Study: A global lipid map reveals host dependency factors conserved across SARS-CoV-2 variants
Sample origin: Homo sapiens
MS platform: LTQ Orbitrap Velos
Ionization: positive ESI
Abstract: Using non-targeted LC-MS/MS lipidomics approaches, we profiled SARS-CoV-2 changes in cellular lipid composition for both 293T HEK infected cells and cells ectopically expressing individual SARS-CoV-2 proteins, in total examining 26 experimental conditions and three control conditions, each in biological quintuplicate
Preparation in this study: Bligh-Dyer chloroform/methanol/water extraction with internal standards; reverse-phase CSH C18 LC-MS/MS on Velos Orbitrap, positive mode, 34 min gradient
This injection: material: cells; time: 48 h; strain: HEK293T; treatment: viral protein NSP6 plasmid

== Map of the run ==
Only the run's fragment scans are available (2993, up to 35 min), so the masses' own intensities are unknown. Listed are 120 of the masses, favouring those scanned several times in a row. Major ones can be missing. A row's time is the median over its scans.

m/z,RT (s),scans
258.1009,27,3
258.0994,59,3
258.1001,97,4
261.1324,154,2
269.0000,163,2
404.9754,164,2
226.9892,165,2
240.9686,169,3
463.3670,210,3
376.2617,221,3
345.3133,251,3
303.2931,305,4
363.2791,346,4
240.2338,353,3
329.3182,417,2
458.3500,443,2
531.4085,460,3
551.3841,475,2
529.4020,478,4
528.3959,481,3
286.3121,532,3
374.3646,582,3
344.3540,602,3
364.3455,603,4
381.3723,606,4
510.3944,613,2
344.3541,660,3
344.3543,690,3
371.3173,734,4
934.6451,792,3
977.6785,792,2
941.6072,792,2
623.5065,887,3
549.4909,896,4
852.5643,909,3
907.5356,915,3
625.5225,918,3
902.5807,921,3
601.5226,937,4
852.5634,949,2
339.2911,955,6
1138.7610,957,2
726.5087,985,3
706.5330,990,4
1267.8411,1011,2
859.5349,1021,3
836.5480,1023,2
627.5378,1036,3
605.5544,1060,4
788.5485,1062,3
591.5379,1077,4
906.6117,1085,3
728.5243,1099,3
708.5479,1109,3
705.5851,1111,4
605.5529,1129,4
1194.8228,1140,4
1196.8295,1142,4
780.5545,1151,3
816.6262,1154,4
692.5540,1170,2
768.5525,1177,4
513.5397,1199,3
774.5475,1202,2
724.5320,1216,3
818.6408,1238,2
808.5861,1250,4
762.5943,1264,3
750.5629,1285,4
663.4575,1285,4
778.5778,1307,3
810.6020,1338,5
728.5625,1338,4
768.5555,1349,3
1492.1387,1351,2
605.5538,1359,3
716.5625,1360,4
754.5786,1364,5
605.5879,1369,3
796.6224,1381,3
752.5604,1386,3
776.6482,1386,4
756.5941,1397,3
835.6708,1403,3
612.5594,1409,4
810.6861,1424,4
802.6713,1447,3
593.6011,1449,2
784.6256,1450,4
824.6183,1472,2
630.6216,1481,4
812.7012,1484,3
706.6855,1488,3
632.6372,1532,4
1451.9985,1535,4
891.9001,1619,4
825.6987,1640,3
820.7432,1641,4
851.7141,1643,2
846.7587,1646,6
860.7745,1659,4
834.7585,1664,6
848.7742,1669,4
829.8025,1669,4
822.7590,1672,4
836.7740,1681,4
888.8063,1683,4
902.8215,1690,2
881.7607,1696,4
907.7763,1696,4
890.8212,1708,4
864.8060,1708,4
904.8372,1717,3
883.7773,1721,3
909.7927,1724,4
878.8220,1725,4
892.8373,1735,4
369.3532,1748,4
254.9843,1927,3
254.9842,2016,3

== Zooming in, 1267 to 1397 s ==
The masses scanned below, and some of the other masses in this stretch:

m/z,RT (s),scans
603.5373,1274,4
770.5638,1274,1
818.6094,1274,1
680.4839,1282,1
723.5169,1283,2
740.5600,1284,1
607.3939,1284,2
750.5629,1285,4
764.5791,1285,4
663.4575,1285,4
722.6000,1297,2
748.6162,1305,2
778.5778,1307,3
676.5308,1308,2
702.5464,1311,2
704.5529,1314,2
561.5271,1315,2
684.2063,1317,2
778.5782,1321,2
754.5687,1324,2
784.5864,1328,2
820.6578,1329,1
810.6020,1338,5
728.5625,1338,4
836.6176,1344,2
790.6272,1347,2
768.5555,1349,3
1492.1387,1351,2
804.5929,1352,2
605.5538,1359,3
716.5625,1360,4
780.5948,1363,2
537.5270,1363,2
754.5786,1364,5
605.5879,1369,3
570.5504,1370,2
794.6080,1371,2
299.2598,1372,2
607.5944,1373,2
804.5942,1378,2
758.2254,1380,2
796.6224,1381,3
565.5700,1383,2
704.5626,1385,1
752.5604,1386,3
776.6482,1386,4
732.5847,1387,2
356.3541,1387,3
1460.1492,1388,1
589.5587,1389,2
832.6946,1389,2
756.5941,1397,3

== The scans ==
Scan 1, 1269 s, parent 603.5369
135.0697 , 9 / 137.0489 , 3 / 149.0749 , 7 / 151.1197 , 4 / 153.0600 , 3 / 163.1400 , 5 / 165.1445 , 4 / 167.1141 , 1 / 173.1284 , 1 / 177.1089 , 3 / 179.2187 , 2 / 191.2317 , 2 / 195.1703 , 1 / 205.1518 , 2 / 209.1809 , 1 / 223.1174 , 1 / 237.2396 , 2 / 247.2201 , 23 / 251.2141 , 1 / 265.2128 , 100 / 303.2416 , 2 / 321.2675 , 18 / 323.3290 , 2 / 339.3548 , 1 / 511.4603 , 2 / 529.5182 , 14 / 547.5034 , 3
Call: Best ion formula, uncertain: C39H71O4+. This scan alone may not settle the call. Much of the strong signal is not assigned to this ion.

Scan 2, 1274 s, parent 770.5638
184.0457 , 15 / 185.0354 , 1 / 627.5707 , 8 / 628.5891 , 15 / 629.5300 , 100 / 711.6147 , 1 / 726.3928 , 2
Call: A weak lead: PA 40:5, C43H75O8P, [M+NH4]+. The selected precursor is its M+2 isotope peak. Estimated probability 0.55.

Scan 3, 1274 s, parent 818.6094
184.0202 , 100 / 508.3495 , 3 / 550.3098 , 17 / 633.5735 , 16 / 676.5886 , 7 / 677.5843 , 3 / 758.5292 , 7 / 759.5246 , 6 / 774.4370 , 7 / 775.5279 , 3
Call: Best ion formula, uncertain: C48H85NO7P+. This scan alone may not settle the call. Much of the strong signal is not assigned to this ion.

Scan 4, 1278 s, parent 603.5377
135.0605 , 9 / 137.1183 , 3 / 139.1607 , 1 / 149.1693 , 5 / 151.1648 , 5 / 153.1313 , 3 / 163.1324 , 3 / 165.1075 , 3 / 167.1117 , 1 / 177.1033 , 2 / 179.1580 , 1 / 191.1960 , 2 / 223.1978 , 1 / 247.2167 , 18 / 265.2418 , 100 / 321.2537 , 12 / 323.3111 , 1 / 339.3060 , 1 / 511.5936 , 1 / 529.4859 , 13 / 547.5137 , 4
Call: Best ion formula, uncertain: C39H71O4+. This scan alone may not settle the call. Much of the strong signal is not assigned to this ion.

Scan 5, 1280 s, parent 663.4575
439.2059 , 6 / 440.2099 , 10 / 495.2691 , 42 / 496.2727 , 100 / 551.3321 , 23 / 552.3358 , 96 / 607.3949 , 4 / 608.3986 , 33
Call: Likely Tris(2,4-di-tert-butylphenyl)phosphate, CC(C)(C)c1ccc(OP(=O)(Oc2ccc(C(C)(C)C)cc2C(C)(C)C)Oc2ccc(C(C)(C)C)cc2C(C)(C)C)c(C(C)(C)C)c1 (C42H63O4P, [M+H]+).

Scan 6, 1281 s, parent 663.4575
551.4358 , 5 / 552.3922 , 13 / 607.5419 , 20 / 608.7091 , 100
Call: Composition C42H64O4P+; not identified further. This scan alone may not settle the call. Much of the strong signal is not assigned to this ion.

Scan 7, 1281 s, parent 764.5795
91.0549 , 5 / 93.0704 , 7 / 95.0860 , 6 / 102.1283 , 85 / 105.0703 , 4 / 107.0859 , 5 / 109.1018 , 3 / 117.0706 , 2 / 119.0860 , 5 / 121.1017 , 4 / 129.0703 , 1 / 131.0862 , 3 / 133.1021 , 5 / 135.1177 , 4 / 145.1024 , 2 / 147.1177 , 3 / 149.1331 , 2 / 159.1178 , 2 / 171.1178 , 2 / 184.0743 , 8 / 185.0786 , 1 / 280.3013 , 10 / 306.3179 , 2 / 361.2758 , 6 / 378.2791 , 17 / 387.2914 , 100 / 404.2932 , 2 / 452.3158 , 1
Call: By mass alone: 102.1283 C6H16N+, 95.0860 C7H11+, 93.0704 C7H9+.

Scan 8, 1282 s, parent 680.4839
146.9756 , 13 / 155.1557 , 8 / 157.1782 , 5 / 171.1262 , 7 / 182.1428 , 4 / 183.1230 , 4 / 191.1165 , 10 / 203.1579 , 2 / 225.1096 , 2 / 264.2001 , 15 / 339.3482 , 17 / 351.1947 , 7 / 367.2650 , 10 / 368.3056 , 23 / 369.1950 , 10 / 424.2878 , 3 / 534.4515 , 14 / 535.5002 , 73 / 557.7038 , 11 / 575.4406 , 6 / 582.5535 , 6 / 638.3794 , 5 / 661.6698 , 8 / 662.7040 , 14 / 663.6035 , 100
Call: Best ion formula, uncertain: C42H67NO4P+. Another ion of the same compound would help confirm this.

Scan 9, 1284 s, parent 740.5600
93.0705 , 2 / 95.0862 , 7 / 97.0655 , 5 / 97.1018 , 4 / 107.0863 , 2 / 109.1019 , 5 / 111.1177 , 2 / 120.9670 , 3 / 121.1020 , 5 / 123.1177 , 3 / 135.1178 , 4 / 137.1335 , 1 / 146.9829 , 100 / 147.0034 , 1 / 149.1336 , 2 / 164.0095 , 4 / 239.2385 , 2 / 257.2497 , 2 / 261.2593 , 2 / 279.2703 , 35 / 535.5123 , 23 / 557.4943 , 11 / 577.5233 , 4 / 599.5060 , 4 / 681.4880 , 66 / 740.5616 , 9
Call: Likely formula C40H80NO7P ([M+Na]+, ion C40H80NNaO7P+). Estimated probability 0.88. Likely class: Glycerophospholipids.
Fragment ions:
- m/z 95.0862 C7H11+
- m/z 97.0655 C6H9O+
- m/z 109.1019 C8H13+
- m/z 121.1020 C9H13+
- m/z 135.1178 C10H15+
- m/z 146.9829 C2H5NaO4P+
- m/z 164.0095 C2H8NNaO4P+
- m/z 279.2703 C19H35O+
- m/z 535.5123 C35H67O3+
- m/z 681.4880 C37H71NaO7P+ (loss of C3H9N)
- m/z 740.5616 C40H80NNaO7P+ (precursor)

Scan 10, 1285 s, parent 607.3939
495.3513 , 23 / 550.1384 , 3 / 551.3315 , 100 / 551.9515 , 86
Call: Best ion formula, uncertain: C38H56O4P+. This scan alone may not settle the call.

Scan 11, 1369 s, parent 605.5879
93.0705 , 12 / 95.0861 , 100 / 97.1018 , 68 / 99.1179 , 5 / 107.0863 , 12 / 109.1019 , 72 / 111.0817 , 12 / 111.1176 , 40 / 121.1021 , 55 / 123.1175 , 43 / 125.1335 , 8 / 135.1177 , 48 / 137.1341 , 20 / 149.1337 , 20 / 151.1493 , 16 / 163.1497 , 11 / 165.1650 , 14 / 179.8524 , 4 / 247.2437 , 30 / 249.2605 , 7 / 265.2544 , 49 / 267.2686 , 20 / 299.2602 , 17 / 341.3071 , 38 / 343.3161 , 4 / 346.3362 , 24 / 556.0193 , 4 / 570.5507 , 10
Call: Likely inorganic or metal-containing ion. This scan alone may not settle the call. Estimated probability 0.78.

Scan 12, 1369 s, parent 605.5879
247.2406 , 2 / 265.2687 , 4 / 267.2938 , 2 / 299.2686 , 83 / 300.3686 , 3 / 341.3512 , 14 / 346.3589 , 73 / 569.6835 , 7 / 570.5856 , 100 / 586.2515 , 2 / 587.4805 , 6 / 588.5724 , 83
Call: Likely inorganic or metal-containing ion. This scan alone may not settle the call. Estimated probability 0.78.

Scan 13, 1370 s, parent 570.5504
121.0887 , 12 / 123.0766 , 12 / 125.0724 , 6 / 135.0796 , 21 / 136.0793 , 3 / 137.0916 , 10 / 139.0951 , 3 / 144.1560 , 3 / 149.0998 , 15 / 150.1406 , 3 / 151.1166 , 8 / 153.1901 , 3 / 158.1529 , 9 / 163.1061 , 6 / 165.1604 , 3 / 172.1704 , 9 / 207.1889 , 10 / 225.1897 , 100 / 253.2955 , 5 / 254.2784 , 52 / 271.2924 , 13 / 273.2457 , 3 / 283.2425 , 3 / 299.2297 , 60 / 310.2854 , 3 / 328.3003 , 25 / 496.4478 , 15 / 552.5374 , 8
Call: Best ion formula, uncertain: C35H72NO4+. This scan alone may not settle the call. Much of the strong signal is not assigned to this ion.

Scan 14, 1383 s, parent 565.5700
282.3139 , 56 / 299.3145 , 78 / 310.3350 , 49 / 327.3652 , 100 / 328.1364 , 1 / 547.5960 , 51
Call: Composition C36H73N2O2+; not identified further. This scan alone may not settle the call.

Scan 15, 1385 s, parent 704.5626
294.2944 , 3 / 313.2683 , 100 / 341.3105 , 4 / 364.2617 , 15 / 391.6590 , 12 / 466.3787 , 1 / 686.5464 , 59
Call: Best ion formula, uncertain: C39H79NO7P+. Estimated probability 0.86. Likely class: Glycerophospholipids.
Fragment ions:
- m/z 364.2617 C22H36O4+•

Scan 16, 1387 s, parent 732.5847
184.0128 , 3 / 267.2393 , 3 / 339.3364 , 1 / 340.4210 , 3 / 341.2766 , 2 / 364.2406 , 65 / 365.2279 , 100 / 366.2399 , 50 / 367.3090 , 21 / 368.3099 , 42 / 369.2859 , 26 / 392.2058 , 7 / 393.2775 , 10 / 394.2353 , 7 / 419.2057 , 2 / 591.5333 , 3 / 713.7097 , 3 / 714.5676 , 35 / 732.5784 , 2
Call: Best ion formula, uncertain: C41H81NO7P+. The selected precursor is its M+2 isotope peak.

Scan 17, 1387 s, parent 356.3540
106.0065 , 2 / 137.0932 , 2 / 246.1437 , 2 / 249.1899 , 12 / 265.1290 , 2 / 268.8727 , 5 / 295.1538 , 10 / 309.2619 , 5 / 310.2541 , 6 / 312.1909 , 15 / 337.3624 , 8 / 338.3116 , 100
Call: Composition C22H46NO2+; not identified further. Much of the strong signal is not assigned to this ion.

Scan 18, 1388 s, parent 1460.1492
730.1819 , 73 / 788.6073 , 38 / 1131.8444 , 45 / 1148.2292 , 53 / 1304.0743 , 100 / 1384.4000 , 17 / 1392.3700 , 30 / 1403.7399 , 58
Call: Best ion formula, uncertain: C82H161N2O14P2+. Another ion of the same compound would help confirm this.

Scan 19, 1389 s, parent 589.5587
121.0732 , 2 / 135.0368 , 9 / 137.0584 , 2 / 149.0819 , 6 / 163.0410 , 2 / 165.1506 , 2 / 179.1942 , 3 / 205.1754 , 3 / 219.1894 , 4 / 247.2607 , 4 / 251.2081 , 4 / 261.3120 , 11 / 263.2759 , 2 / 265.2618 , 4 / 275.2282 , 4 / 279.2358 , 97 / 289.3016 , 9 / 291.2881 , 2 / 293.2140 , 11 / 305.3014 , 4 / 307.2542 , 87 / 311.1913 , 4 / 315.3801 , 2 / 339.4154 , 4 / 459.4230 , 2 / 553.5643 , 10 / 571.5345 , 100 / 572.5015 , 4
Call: Composition C39H73O3+; not identified further. This scan alone may not settle the call. Much of the strong signal is not assigned to this ion.

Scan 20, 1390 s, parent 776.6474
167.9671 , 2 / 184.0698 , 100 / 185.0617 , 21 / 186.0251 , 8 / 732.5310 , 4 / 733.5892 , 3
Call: Best ion formula, uncertain: C44H89NO7P+. The selected precursor is its M+2 isotope peak.

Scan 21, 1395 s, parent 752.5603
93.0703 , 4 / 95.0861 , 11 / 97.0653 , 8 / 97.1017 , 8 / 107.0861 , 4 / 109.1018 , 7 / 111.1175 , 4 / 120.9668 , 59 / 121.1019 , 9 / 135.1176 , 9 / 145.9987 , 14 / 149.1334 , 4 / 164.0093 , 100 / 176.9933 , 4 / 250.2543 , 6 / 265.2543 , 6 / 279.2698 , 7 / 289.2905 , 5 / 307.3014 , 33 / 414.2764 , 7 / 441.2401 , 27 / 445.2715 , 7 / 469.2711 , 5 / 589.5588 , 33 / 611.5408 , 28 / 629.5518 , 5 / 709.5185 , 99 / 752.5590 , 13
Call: Likely formula C41H80NO7P ([M+Na]+, ion C41H80NNaO7P+). This scan alone may not settle the call. Estimated probability 0.75.
Fragment ions:
- m/z 95.0861 C7H11+
- m/z 97.0653 C6H9O+
- m/z 97.1017 C7H13+
- m/z 107.0861 C8H11+
- m/z 109.1018 C8H13+
- m/z 111.1175 C8H15+
- m/z 121.1019 C9H13+
- m/z 135.1176 C10H15+
- m/z 145.9987 C2H6NNaO3P+
- m/z 149.1334 C11H17+
- m/z 164.0093 C2H8NNaO4P+
- m/z 176.9933 C3H7NaO5P+
- m/z 250.2543 C17H32N+
- m/z 265.2543 C18H33O+
- m/z 279.2698 C19H35O+
- m/z 289.2905 C21H37+
- m/z 307.3014 C21H39O+
- m/z 414.2764 C20H42NNaO4P+
- m/z 441.2401 C21H39NaO6P+
- m/z 445.2715 C21H43NaO6P+
- m/z 469.2711 C23H43NaO6P+
- m/z 589.5588 C39H73O3+
- m/z 611.5408 C39H72NaO3+
- m/z 629.5518 C39H74NaO4+
- m/z 709.5185 C39H75NaO7P+ (loss of C2H5N)
- m/z 752.5590 C41H80NNaO7P+ (precursor)

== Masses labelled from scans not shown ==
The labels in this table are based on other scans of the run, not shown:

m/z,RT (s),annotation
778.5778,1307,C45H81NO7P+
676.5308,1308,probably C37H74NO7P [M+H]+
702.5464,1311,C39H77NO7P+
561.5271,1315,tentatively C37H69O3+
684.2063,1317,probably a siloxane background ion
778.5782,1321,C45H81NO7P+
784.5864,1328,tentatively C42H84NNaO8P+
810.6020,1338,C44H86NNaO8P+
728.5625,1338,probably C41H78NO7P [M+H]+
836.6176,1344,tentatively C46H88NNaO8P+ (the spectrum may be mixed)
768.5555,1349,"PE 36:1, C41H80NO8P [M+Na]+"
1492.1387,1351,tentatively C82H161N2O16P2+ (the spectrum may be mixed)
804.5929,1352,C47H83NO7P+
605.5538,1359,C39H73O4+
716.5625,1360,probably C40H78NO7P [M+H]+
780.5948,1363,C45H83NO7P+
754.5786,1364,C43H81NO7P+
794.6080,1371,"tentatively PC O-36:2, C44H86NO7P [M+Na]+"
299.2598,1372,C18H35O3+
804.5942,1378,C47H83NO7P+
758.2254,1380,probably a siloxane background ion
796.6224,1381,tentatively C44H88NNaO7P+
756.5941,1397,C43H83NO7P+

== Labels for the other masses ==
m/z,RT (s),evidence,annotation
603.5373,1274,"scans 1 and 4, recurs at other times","tentatively C39H71O4+ (the spectrum may be mixed) (perhaps background, or a peak's tail)"
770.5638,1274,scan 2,perhaps an isotope peak of C43H79NO8P+
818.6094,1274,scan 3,tentatively C48H85NO7P+ (the spectrum may be mixed)
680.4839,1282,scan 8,tentatively C42H67NO4P+
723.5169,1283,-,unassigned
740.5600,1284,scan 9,probably C40H80NO7P [M+Na]+
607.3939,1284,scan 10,tentatively C38H56O4P+
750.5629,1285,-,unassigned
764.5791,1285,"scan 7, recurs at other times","unassigned (perhaps background, or a peak's tail)"
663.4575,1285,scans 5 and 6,"likely Tris(2,4-di-tert-butylphenyl)phosphate, C42H63O4P [M+H]+, usually a lab contaminant"
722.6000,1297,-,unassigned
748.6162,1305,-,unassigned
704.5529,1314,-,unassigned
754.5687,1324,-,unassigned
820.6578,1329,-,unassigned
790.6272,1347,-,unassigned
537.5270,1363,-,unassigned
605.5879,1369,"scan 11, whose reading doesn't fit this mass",unassigned
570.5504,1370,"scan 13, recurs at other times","tentatively C35H72NO4+ (the spectrum may be mixed) (perhaps background, or a peak's tail)"
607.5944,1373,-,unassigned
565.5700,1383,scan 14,probably C36H73N2O2+
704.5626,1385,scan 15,tentatively C39H79NO7P+
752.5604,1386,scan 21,probably C41H80NO7P [M+Na]+
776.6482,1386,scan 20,perhaps an isotope peak of C44H89NO7P+
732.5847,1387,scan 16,perhaps an isotope peak of C41H81NO7P+
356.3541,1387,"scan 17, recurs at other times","probably C22H46NO2+ (the spectrum may be mixed) (perhaps background, or a peak's tail)"
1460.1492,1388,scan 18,tentatively C82H161N2O14P2+
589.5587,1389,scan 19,probably C39H73O3+ (the spectrum may be mixed)
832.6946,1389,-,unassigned